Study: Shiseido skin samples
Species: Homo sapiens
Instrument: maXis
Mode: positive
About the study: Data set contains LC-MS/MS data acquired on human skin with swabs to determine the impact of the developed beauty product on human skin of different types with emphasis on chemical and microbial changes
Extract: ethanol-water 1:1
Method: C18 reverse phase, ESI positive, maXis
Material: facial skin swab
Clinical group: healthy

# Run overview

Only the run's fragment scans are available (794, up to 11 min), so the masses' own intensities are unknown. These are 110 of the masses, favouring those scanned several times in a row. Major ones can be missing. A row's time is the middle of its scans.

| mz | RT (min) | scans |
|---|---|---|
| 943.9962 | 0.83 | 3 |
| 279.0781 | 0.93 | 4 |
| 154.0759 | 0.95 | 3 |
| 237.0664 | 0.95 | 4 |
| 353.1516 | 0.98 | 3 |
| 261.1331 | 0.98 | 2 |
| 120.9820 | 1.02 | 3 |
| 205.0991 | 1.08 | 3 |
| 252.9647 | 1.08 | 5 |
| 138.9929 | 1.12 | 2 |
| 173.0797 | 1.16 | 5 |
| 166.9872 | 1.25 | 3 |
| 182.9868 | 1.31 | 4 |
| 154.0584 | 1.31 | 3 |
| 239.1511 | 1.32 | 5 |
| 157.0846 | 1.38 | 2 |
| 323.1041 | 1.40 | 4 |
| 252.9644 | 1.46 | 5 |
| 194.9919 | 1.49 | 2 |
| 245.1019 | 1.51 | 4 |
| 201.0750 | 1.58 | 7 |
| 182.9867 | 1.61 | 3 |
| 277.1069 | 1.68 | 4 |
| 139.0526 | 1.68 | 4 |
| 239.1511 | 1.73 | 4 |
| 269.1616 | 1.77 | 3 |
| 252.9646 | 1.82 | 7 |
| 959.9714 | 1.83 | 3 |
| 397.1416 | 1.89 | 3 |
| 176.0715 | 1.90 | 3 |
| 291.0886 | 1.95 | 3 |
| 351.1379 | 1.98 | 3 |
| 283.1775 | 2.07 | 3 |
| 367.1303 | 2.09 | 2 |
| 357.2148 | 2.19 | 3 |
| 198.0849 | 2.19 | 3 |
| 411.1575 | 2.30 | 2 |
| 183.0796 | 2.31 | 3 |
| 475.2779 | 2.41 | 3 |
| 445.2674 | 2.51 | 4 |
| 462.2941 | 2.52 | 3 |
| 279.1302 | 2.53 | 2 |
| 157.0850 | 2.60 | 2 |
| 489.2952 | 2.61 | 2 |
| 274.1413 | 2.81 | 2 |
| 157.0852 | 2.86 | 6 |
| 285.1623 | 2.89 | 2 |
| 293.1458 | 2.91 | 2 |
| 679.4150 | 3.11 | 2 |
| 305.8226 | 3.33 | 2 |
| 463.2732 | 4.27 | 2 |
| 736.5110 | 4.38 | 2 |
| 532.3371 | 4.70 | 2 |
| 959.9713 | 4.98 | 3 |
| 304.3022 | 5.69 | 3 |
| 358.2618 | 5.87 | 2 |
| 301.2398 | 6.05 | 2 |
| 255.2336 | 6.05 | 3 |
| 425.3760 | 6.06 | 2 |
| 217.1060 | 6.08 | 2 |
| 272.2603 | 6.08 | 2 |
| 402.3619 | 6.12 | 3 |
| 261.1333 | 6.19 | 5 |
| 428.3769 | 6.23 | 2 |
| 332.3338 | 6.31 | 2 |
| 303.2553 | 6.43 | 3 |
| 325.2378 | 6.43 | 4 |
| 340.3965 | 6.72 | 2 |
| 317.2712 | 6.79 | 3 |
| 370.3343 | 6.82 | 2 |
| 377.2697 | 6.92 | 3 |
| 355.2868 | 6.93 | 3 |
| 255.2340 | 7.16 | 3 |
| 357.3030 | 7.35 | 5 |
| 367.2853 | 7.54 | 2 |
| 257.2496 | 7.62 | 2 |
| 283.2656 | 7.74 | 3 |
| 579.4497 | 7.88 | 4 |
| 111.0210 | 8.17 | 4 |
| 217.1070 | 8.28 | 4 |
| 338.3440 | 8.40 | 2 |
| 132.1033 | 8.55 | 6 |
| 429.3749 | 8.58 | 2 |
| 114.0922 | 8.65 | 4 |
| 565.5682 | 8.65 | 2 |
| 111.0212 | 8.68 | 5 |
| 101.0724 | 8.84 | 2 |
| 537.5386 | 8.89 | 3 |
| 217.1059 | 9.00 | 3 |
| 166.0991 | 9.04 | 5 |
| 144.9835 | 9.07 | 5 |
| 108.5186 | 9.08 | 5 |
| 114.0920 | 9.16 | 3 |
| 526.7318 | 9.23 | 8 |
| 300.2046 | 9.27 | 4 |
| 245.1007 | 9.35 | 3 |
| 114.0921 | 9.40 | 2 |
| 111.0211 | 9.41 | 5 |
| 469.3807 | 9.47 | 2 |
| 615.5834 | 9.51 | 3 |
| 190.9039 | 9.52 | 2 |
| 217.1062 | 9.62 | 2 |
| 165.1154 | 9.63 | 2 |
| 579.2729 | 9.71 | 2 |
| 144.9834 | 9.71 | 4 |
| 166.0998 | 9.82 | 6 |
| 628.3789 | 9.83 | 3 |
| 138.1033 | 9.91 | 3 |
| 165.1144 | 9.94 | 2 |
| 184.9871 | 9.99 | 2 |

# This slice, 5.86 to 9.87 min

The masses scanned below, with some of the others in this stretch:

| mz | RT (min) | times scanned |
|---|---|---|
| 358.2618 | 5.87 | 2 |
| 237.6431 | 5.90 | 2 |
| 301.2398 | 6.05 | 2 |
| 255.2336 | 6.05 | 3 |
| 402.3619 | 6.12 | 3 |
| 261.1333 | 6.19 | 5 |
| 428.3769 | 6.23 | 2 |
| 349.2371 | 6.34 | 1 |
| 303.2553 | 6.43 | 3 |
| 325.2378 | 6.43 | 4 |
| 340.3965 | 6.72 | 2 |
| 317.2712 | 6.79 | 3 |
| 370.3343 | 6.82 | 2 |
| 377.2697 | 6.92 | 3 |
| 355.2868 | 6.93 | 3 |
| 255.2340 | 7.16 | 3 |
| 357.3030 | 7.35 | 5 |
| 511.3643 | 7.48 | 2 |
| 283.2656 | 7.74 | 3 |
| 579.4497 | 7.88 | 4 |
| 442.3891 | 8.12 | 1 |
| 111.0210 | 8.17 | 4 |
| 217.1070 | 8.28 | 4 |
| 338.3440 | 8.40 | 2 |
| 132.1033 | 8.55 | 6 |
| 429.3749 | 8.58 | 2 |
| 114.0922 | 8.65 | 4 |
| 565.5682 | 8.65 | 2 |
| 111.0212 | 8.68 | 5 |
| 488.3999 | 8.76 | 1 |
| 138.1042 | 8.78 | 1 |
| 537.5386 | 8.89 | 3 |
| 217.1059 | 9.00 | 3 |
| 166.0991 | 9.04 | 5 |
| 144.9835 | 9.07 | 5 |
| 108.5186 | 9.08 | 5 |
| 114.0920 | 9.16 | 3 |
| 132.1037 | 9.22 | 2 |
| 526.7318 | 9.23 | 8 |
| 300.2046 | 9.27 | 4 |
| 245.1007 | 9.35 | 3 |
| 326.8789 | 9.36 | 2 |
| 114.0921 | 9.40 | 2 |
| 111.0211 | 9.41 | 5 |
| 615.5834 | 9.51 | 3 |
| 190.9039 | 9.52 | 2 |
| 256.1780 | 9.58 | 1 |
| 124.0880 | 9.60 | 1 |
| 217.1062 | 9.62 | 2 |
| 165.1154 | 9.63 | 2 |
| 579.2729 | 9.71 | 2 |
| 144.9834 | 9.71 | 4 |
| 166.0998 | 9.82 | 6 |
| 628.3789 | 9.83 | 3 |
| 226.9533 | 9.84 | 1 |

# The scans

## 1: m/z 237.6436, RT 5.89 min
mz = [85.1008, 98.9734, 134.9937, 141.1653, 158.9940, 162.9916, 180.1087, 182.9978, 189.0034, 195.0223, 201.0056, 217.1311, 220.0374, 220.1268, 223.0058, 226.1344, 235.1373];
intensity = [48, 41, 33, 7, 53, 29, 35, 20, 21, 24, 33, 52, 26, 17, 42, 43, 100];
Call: No formula scored well. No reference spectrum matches.

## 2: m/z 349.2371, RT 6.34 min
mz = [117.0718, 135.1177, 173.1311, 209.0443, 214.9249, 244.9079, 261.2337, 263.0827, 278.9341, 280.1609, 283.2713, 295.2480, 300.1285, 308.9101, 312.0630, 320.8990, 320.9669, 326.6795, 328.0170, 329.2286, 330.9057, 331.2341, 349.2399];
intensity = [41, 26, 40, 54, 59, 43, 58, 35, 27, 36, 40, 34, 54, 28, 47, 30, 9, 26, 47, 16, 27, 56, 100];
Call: Mass differences fit HF to 329.2286. Fragments with one fitting formula: 135.1177 C10H15+. No formula scored well. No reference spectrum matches.

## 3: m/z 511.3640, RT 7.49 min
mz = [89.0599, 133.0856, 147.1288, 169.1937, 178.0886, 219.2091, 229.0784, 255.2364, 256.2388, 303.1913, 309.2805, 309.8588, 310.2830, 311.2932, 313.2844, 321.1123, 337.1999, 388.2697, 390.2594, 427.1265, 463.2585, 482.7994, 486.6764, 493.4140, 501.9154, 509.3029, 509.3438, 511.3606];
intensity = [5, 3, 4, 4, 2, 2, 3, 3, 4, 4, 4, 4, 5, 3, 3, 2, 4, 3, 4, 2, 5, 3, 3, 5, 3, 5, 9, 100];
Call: Fragments with one fitting formula: 169.1937 C12H25+, 89.0599 C4H9O2+. No formula scored well. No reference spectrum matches.

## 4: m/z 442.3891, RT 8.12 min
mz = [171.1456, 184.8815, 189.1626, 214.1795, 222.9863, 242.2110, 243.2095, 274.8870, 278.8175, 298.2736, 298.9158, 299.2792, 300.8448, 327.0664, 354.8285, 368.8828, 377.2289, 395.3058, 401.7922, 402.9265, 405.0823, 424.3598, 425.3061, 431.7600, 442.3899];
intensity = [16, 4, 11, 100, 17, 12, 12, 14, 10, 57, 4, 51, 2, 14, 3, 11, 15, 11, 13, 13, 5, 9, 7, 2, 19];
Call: Fragment formulas: 298.2736 C18H36NO2+, 243.2095 C18H27+, 242.2110 C14H28NO2+, 214.1795 C12H24NO2+, 189.1626 C14H21+. Best ion formula, uncertain: C26H52NO4+. Confidence 0.63.

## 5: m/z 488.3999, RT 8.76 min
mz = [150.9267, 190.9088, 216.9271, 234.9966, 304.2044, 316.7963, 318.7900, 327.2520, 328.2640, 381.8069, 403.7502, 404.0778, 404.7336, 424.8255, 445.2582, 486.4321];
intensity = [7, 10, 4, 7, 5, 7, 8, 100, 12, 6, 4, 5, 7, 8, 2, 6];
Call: Best ion formula, uncertain: C27H54NO6+.

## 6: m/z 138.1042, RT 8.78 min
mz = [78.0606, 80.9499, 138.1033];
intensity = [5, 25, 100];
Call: Best ion formula, uncertain: C7H12N3+. This scan alone may not settle the call.

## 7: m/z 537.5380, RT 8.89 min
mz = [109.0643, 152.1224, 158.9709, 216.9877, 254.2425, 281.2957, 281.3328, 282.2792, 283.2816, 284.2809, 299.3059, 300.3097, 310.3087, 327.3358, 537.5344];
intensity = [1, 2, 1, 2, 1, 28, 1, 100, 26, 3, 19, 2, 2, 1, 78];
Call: Assigned ions: 299.3059 C18H39N2O+, 282.2792 C18H36NO+, 281.2957 C18H37N2+. Tentatively N-[2-(hexadecanoylamino)ethyl]hexadecanamide, CCCCCCCCCCCCCCCC(=O)NCCNC(=O)CCCCCCCCCCCCCCC or a related isomer (C34H68N2O2, [M+H]+). Confidence 0.68. Likely class: Fatty Acyls.

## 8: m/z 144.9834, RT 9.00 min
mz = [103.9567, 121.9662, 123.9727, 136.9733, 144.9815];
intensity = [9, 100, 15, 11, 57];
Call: Best ion formula, uncertain: C5H2N2NaS+. Some main peaks are unassigned, so the spectrum may be mixed.

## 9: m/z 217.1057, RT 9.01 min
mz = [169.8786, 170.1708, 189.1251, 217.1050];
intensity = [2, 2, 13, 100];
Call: Reads as inorganic or metal-containing ion. This scan alone may not settle the call. Confidence 0.73.

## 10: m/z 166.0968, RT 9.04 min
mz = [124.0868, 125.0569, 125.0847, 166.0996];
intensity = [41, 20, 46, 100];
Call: Mass differences fit C2H2O to 124.0868. Likely formula C8H11N3O ([M+H]+, ion C8H12N3O+). This scan alone may not settle the call. Confidence 0.86.
Chance of each structure for C8H11N3O [M+H]+: N-(4,6-dimethylpyrimidin-2-yl)acetamide, CC(=O)Nc1nc(C)cc(C)n1, p=0.28; N-(2,4-diaminophenyl)acetamide, CC(=O)Nc1ccc(N)cc1N, p=0.04; none of these, p=0.68

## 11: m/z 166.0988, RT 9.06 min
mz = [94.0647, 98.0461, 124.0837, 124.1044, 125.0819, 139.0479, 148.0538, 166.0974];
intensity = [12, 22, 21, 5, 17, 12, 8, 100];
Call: Likely formula C8H11N3O ([M+H]+, ion C8H12N3O+). This scan alone may not settle the call. Confidence 0.82.
Chance of each structure for C8H11N3O [M+H]+: N-(4,6-dimethylpyrimidin-2-yl)acetamide, CC(=O)Nc1nc(C)cc(C)n1, p=0.28; N-(2,4-diaminophenyl)acetamide, CC(=O)Nc1ccc(N)cc1N, p=0.04; none of these, p=0.68

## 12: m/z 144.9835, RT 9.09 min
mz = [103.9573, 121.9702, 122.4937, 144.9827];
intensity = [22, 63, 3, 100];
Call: Best ion formula, uncertain: C5H2N2NaS+. This scan alone may not settle the call.

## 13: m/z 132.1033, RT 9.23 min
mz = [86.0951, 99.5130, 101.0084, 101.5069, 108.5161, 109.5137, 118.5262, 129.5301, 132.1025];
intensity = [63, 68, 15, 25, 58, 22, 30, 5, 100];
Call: Best ion formula, uncertain: C6H14NO2+. This scan alone may not settle the call. Some main peaks are unassigned, so the spectrum may be mixed.

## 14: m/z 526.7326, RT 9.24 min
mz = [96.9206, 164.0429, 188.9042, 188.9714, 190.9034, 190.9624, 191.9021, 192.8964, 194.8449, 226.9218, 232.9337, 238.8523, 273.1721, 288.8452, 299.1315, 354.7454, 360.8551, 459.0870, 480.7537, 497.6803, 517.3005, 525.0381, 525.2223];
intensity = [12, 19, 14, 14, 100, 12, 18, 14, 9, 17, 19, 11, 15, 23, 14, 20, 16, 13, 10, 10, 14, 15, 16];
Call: Reads as inorganic or metal-containing ion. This scan alone may not settle the call. Confidence 0.61.

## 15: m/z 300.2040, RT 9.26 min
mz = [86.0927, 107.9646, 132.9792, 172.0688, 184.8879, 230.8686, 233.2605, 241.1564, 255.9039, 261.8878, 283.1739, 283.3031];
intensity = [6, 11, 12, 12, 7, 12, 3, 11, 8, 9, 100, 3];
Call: Tentatively Hexaethylene glycol, OCCOCCOCCOCCOCCOCCO (C12H26O7, [M+NH4]+). This scan alone may not settle the call. Confidence 0.65.
Chance of each structure for C12H26O7 [M+NH4]+: Hexaethylene glycol, OCCOCCOCCOCCOCCOCCO, p=0.65; none of these, p=0.35

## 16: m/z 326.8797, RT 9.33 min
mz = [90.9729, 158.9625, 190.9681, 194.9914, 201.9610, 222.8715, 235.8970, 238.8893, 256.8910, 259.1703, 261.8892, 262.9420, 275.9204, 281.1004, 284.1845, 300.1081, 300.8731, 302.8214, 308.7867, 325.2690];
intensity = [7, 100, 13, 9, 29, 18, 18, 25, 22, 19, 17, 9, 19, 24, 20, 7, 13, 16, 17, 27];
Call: Reads as inorganic or metal-containing ion. This scan alone may not settle the call. Confidence 0.72.

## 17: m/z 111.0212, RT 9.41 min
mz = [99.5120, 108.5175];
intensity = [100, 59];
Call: Best ion formula, uncertain: C2H8O3P+. This scan alone may not settle the call.

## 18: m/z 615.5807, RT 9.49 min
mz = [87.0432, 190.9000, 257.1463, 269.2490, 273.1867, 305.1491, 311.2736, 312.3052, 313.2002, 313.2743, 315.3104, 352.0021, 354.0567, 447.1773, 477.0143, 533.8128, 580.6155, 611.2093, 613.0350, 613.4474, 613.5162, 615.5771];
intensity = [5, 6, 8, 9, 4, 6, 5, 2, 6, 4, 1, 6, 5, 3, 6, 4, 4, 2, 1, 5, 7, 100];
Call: Best ion formula, uncertain: C38H76N2NaO2+. This ion alone may not settle the call.

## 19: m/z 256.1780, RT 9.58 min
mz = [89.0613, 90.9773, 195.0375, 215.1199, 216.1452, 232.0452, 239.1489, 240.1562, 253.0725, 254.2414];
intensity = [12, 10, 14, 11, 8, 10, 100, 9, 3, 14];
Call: [M+NH4]+ of C10H22O6, probably pentaethylene glycol, OCCOCCOCCOCCOCCO. This scan alone may not settle the call. Confidence 0.77.
Chance of each structure for C10H22O6 [M+NH4]+: pentaethylene glycol, OCCOCCOCCOCCOCCO, p=0.77; none of these, p=0.23

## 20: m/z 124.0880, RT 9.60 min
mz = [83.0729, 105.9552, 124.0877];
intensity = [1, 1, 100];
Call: Likely formula C6H9N3 ([M+H]+, ion C6H10N3+). This scan alone may not settle the call. Confidence 0.83.
Chance of each structure for C6H9N3 [M+H]+: benzene-1,2,4-triamine, Nc1ccc(N)c(N)c1, p=0.22; benzene-1,3,5-triamine, Nc1cc(N)cc(N)c1, p=0.14; 1,2,3,4-tetrahydrocyclopenta[c]pyrazol-4-amine, NC1C=CC2=C1CNN2, p=0.04; none of these, p=0.60

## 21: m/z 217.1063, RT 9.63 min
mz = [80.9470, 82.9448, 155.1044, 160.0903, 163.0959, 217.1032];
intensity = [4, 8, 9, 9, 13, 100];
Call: Reads as inorganic or metal-containing ion. This scan alone may not settle the call. Confidence 0.75.

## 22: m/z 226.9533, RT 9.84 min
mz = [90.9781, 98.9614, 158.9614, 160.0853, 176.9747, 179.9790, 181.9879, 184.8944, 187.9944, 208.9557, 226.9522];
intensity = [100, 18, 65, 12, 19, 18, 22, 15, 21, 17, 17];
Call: Reads as salt cluster ion. This scan alone may not settle the call. Confidence 0.95.

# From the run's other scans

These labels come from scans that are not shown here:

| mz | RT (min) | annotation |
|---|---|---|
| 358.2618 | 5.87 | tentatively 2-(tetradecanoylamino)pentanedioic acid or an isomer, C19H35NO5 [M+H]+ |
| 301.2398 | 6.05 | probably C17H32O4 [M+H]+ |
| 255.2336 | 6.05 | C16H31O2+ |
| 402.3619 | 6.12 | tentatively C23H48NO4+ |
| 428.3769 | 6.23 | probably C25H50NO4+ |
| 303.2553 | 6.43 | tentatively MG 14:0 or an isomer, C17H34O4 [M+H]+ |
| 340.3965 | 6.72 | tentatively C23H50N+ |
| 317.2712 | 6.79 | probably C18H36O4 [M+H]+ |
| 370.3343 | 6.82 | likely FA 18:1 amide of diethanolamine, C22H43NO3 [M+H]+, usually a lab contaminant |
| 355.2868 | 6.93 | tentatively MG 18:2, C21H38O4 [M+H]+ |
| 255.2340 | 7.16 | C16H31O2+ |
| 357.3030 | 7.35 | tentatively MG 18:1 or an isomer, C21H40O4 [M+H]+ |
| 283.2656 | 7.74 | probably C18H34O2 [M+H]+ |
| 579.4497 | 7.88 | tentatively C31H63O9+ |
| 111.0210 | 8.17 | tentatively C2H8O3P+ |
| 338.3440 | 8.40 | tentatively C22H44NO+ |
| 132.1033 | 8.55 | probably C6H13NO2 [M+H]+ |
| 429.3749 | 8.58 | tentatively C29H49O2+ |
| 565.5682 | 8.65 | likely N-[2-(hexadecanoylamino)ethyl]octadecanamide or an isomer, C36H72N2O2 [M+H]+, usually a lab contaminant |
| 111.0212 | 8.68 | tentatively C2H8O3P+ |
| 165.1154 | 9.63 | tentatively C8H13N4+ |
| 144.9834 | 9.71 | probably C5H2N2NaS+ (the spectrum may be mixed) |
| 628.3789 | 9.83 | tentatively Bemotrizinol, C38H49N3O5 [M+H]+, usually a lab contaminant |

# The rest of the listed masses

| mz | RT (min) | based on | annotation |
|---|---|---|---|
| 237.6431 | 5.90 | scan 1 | not assigned |
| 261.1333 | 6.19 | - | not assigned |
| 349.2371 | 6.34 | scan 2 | not assigned |
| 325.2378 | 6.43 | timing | probably [M+Na]+ of the molecule that gives 303.2553 (tentatively MG 14:0 or an isomer) |
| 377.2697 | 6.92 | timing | probably [M+Na]+ of the molecule that gives 355.2868 (tentatively MG 18:2) |
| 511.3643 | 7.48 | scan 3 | not assigned |
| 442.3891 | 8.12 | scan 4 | tentatively C26H52NO4+ |
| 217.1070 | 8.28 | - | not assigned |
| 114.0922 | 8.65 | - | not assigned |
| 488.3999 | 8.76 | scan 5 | tentatively C27H54NO6+ |
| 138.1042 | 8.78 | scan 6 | tentatively C7H12N3+ |
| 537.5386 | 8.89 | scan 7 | tentatively N-[2-(hexadecanoylamino)ethyl]hexadecanamide or an isomer, C34H68N2O2 [M+H]+, usually a lab contaminant |
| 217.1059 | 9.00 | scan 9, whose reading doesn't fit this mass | not assigned |
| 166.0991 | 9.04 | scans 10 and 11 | probably C8H11N3O [M+H]+ |
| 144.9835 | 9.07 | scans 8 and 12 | tentatively C5H2N2NaS+ (the spectrum may be mixed) |
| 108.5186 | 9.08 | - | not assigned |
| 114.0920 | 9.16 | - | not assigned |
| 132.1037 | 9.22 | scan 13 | tentatively C6H14NO2+ (the spectrum may be mixed) |
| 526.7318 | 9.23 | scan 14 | probably an inorganic or metal-containing ion |
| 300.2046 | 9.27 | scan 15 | tentatively Hexaethylene glycol, C12H26O7 [M+NH4]+, usually a lab contaminant |
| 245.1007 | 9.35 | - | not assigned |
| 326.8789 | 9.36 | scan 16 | probably an inorganic or metal-containing ion |
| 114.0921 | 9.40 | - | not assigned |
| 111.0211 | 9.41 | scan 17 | tentatively C2H8O3P+ |
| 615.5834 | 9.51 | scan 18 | tentatively C38H76N2NaO2+ |
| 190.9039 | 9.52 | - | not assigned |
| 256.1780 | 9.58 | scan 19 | likely pentaethylene glycol, C10H22O6 [M+NH4]+, usually a lab contaminant |
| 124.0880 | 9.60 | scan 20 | probably C6H9N3 [M+H]+ |
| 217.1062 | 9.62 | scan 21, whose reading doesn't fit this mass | not assigned |
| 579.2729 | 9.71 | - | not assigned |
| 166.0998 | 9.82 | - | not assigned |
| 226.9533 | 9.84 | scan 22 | probably a salt cluster ion |

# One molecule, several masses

- At 6.43 min, 2 masses probably come from one molecule, tentatively MG 14:0 or an isomer (C17H34O4): 303.2553 [M+H]+ and 325.2378 [M+Na]+.
- At 6.93 min, 2 masses probably come from one molecule, tentatively MG 18:2 (C21H38O4): 355.2868 [M+H]+ and 377.2697 [M+Na]+.